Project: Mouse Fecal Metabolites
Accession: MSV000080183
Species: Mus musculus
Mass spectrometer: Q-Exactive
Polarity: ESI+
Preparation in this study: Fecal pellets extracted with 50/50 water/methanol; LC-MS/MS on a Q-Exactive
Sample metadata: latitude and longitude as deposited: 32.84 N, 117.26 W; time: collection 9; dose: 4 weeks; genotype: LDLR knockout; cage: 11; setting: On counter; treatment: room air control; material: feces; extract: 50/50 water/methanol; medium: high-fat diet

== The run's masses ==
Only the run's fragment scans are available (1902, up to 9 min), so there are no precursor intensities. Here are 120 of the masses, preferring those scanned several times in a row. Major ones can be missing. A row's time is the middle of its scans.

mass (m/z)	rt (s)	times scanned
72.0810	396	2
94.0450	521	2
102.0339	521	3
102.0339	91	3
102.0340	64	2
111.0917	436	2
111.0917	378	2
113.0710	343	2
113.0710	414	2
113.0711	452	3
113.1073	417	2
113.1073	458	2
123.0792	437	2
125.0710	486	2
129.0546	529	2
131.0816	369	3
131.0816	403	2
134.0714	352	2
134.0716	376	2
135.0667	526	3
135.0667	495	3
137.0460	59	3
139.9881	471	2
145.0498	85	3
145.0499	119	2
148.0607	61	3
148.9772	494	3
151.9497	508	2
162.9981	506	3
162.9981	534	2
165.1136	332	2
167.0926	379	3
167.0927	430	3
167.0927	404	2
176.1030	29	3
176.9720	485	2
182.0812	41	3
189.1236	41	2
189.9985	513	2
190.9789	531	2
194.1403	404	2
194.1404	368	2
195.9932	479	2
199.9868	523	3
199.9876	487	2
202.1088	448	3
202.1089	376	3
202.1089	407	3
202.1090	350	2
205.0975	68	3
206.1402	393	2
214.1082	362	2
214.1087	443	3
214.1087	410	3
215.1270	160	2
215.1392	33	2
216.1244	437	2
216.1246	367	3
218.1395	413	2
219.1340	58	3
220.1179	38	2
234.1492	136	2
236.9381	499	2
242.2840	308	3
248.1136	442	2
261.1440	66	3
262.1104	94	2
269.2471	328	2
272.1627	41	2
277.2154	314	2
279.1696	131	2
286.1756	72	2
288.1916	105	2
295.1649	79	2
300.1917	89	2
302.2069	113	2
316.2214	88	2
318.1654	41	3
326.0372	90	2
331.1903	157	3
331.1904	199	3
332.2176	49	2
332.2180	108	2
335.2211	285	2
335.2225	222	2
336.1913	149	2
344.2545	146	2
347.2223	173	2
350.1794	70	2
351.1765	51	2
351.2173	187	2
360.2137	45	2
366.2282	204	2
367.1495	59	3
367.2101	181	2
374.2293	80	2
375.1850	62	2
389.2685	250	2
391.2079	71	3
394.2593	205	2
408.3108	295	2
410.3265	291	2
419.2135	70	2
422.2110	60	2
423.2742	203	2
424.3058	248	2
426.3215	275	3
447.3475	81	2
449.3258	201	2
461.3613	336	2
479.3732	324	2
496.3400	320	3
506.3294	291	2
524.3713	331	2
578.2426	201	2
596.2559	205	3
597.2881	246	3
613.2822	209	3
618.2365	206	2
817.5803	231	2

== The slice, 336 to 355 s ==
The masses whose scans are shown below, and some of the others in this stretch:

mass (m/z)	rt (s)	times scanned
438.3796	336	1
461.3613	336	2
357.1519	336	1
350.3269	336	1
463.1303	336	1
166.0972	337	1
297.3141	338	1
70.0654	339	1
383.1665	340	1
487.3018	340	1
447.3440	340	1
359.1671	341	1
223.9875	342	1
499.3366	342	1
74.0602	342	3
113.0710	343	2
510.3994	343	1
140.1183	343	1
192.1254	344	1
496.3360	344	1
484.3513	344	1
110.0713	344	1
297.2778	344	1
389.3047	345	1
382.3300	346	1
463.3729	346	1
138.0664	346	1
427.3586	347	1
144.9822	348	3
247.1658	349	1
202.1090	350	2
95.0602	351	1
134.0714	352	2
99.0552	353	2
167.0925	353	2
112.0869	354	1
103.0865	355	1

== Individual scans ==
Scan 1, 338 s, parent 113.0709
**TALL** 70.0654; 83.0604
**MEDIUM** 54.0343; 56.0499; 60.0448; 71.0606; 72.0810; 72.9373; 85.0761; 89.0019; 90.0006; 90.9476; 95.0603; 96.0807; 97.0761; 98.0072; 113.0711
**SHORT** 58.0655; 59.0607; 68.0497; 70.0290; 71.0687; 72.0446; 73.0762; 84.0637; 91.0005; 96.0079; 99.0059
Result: Ion C5H9N2O+, likely [M+H]+ of C5H8N2O; structure open.
Annotated peaks: m/z 54.0343 C3H4N+ loss of C2H5NO | m/z 56.0499 C3H6N+ loss of C2H3NO | m/z 58.0655 C3H8N+ loss of C2HNO | m/z 59.0607 C2H7N2+ loss of C3H2O | m/z 60.0448 C2H6NO+ loss of C3H3N | m/z 68.0497 C4H6N+ loss of CH3NO | m/z 70.0290 C3H4NO+ loss of C2H5N | m/z 70.0654 C4H8N+ loss of HNCO | m/z 71.0606 C3H7N2+ loss of C2H2O | m/z 72.0446 C3H6NO+ loss of C2H3N | m/z 83.0604 C4H7N2+ loss of CH2O | m/z 85.0761 C4H9N2+ loss of CO | m/z 95.0603 C5H7N2+ loss of H2O | m/z 113.0711 precursor

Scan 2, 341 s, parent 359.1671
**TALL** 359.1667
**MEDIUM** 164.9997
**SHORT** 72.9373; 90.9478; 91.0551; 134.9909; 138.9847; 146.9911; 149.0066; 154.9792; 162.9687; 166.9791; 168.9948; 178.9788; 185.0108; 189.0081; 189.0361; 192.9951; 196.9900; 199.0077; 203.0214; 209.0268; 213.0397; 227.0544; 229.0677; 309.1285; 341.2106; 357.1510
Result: Reads as iron adduct ion (FeC17H34NOCl+).

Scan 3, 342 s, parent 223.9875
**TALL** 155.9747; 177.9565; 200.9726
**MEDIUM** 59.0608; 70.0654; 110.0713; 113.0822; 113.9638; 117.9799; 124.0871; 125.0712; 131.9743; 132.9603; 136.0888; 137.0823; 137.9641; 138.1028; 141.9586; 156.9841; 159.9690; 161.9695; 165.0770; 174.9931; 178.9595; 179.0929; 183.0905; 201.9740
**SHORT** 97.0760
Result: Likely inorganic or metal-containing ion.

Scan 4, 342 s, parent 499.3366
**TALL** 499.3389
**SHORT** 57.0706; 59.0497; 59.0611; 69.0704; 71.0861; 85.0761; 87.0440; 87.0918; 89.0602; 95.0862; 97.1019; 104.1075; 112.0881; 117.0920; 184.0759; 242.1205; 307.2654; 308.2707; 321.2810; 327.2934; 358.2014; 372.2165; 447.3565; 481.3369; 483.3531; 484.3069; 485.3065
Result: By mass alone: 117.0920 C6H13O2+, 104.1075 C5H14NO+, 97.1019 C7H13+, 95.0862 C7H11+, 89.0602 C4H9O2+, 87.0918 C4H11N2+, 87.0440 C4H7O2+, 85.0761 C4H9N2+, 71.0861 C5H11+, 69.0704 C5H9+, 59.0611 C2H7N2+, 59.0497 C3H7O+, 57.0706 C4H9+.

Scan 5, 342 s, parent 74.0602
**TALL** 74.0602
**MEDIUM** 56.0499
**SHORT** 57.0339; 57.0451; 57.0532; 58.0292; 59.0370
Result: Ion formula C3H8NO+; adduct and structure open. Possibly formed in the source.
Annotated peaks: m/z 56.0499 C3H6N+ loss of H2O | m/z 57.0339 C3H5O+ loss of NH3 | m/z 58.0292 C2H4NO+ loss of CH4 | m/z 74.0602 precursor

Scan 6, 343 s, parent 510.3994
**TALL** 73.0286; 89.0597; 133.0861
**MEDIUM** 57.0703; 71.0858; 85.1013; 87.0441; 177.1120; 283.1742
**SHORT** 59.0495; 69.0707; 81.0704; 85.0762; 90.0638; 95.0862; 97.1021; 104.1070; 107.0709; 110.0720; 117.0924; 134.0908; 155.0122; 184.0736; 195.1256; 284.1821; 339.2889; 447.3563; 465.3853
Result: Ion C26H56NO8+, likely [M+NH4]+ of C26H52O8; structure open.
Annotated peaks: m/z 57.0703 C4H9+ | m/z 59.0495 C3H7O+ | m/z 71.0858 C5H11+ | m/z 73.0286 C3H5O2+ | m/z 85.1013 C6H13+ | m/z 87.0441 C4H7O2+ | m/z 89.0597 C4H9O2+ | m/z 133.0861 C6H13O3+ | m/z 177.1120 C8H17O4+ | m/z 283.1742 C12H27O7+

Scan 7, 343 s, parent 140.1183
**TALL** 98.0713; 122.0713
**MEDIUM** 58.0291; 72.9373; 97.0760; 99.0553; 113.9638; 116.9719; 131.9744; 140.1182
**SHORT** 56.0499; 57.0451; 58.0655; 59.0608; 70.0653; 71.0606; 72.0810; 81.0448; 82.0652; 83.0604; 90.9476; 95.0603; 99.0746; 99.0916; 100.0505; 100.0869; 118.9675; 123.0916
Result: Ion C7H14N3+, likely [M+H]+ of C7H13N3; structure open.

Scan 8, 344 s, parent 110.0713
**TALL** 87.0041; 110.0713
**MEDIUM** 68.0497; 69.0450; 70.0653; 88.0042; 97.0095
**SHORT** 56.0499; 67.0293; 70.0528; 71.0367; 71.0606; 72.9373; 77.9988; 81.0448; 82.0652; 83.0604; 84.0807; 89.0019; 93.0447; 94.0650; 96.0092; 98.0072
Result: Ion formula C5H8N3+; adduct and structure open. This scan alone may not settle the call.

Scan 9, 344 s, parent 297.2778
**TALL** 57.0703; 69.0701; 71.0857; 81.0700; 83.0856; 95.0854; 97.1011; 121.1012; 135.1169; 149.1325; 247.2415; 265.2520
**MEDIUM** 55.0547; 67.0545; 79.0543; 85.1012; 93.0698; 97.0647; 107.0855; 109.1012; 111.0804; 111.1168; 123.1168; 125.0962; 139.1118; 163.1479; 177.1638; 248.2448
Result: A weak lead: FA 18:1 methyl ester, C19H36O2, [M+H]+.
Annotated peaks: m/z 55.0547 C4H7+ | m/z 57.0703 C4H9+ | m/z 67.0545 C5H7+ | m/z 69.0701 C5H9+ | m/z 71.0857 C5H11+ | m/z 79.0543 C6H7+ | m/z 81.0700 C6H9+ | m/z 83.0856 C6H11+ | m/z 85.1012 C6H13+ | m/z 93.0698 C7H9+ | m/z 95.0854 C7H11+ | m/z 97.0647 C6H9O+ | m/z 97.1011 C7H13+ | m/z 107.0855 C8H11+ | m/z 109.1012 C8H13+ loss of C11H24O2 | m/z 111.0804 C7H11O+ loss of C12H26O | m/z 111.1168 C8H15+ loss of C11H22O2 | m/z 121.1012 C9H13+ | m/z 123.1168 C9H15+ loss of C10H22O2 | m/z 125.0962 C8H13O+ loss of C11H24O | m/z 135.1169 C10H15+ | m/z 139.1118 C9H15O+ loss of C10H22O | m/z 149.1325 C11H17+ | m/z 163.1479 C12H19+ | m/z 247.2415 C18H31+ | m/z 265.2520 C18H33O+ loss of CH4O

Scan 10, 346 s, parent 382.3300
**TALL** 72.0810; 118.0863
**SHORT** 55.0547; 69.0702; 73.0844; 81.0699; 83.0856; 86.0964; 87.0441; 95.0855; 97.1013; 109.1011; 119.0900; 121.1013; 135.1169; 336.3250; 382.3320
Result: A weak lead: FA 18:1 amide of valine, C23H43NO3, [M+H]+.
Annotated peaks: m/z 72.0810 C4H10N+ | m/z 87.0441 C4H7O2+ | m/z 95.0855 C7H11+ | m/z 118.0863 C5H12NO2+ | m/z 382.3320 precursor

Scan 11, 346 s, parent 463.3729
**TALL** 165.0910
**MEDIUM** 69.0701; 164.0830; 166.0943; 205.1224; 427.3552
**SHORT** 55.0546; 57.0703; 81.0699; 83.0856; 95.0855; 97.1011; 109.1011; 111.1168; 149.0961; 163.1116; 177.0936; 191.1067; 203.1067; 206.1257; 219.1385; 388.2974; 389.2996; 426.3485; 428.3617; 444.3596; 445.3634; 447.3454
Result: Ion formula probably C24H51N2O6+. Another ion of the same compound would help confirm this.
Annotated peaks: m/z 57.0703 C4H9+ | m/z 69.0701 C5H9+ | m/z 81.0699 C6H9+ | m/z 83.0856 C6H11+ | m/z 95.0855 C7H11+ | m/z 97.1011 C7H13+ | m/z 149.0961 C10H13O+ | m/z 164.0830 C10H12O2+• | m/z 165.0910 C10H13O2+ | m/z 191.1067 C12H15O2+ | m/z 203.1067 C13H15O2+ | m/z 205.1224 C13H17O2+ | m/z 389.2996 C20H41N2O5+ loss of C4H10O | m/z 427.3552 C24H47N2O4+ loss of 2 H2O

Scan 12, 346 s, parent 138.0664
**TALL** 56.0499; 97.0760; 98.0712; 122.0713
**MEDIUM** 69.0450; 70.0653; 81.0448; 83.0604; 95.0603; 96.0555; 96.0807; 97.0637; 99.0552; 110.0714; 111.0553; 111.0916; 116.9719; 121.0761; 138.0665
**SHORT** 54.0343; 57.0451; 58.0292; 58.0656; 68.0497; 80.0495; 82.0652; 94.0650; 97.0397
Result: Ion formula probably C6H8N3O+.
Annotated peaks: m/z 54.0343 C3H4N+ loss of C3H4N2O | m/z 56.0499 C3H6N+ loss of C3H2N2O | m/z 57.0451 C2H5N2+ loss of C4H3NO | m/z 58.0292 C2H4NO+ loss of C4H4N2 | m/z 68.0497 C4H6N+ loss of C2H2N2O | m/z 69.0450 C3H5N2+ loss of C3H3NO | m/z 70.0653 C4H8N+ loss of C2N2O | m/z 80.0495 C5H6N+ loss of CH2N2O | m/z 81.0448 C4H5N2+ loss of C2H3NO | m/z 82.0652 C5H8N+ loss of CN2O | m/z 83.0604 C4H7N2+ loss of C2HNO | m/z 95.0603 C5H7N2+ loss of HNCO | m/z 96.0555 C4H6N3+ loss of C2H2O | m/z 97.0397 C4H5N2O+ loss of C2H3N | m/z 99.0552 C4H7N2O+ loss of C2HN | m/z 110.0714 C5H8N3+ loss of CO | m/z 111.0553 C5H7N2O+ loss of HCN | m/z 138.0665 precursor

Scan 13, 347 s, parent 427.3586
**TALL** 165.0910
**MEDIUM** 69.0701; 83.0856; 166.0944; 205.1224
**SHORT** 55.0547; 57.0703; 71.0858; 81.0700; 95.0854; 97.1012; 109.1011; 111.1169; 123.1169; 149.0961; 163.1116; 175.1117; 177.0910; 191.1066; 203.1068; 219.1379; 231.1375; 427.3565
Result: Ion C29H47O2+, likely [M+H]+ of C29H46O2; structure open. Likely class: Prenol lipids.
Structure candidates for C29H46O2 [M+H]+, most likely first: CC(C)=CCCC(C)=CCCC(C)CCCC1(C)CCc2c(C)c(O)c(C)c(C)c2O1: 0.49 | other: 0.51
Annotated peaks: m/z 57.0703 C4H9+ | m/z 69.0701 C5H9+ | m/z 81.0700 C6H9+ | m/z 83.0856 C6H11+ | m/z 95.0854 C7H11+ | m/z 97.1012 C7H13+ | m/z 149.0961 C10H13O+ | m/z 163.1116 C11H15O+ | m/z 165.0910 C10H13O2+ | m/z 177.0910 C11H13O2+ | m/z 191.1066 C12H15O2+ | m/z 203.1068 C13H15O2+ | m/z 205.1224 C13H17O2+ | m/z 427.3565 precursor

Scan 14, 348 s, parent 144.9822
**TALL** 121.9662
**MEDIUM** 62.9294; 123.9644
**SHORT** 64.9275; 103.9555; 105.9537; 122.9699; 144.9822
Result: Likely inorganic or metal-containing ion.

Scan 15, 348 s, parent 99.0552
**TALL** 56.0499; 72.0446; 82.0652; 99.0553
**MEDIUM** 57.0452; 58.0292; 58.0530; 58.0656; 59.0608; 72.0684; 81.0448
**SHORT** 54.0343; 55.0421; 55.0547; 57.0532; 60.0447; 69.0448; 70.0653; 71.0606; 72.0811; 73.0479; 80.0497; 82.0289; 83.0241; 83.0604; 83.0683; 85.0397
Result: Ion C4H7N2O+, likely [M+H]+ of C4H6N2O; structure open.
Annotated peaks: m/z 54.0343 C3H4N+ loss of CH3NO | m/z 56.0499 C3H6N+ loss of HNCO | m/z 57.0452 C2H5N2+ loss of C2H2O | m/z 58.0292 C2H4NO+ loss of C2H3N | m/z 60.0447 C2H6NO+ loss of C2HN | m/z 71.0606 C3H7N2+ loss of CO | m/z 72.0446 C3H6NO+ loss of HCN | m/z 81.0448 C4H5N2+ loss of H2O | m/z 83.0241 C3H3N2O+ loss of CH4 | m/z 85.0397 C3H5N2O+ loss of CH2 | m/z 99.0553 precursor

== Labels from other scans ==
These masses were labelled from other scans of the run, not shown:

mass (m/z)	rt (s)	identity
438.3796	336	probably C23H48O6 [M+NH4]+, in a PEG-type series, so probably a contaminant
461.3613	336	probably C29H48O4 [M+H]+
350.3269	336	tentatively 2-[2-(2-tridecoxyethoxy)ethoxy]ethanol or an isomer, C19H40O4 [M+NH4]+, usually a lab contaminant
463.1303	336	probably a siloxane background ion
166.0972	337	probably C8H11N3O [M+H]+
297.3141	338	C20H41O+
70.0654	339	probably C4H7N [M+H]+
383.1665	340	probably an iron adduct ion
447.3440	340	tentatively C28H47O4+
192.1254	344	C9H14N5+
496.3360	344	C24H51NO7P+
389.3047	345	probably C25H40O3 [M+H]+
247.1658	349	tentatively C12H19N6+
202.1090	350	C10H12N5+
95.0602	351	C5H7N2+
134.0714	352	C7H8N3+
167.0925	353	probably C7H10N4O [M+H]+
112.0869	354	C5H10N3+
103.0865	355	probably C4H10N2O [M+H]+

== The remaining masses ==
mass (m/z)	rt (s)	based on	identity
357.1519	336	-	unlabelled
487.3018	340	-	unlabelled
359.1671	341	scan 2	probably an iron adduct ion
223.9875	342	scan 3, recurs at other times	probably an inorganic or metal-containing ion (perhaps background, or a peak's tail)
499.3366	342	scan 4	unlabelled
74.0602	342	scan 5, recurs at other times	C3H8NO+ (perhaps background, or a peak's tail)
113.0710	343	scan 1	probably C5H8N2O [M+H]+
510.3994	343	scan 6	probably C26H52O8 [M+NH4]+
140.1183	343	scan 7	probably C7H13N3 [M+H]+
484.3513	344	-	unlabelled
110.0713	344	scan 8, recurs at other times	probably C5H8N3+ (perhaps background, or a peak's tail)
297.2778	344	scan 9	tentatively FA 18:1 methyl ester, C19H36O2 [M+H]+
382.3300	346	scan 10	tentatively FA 18:1 amide of valine, C23H43NO3 [M+H]+
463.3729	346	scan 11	tentatively C24H51N2O6+
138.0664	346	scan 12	tentatively C6H8N3O+
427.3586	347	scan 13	probably C29H46O2 [M+H]+
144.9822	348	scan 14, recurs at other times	probably an inorganic or metal-containing ion (perhaps background, or a peak's tail)
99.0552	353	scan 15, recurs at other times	probably C4H6N2O [M+H]+ (perhaps background, or a peak's tail)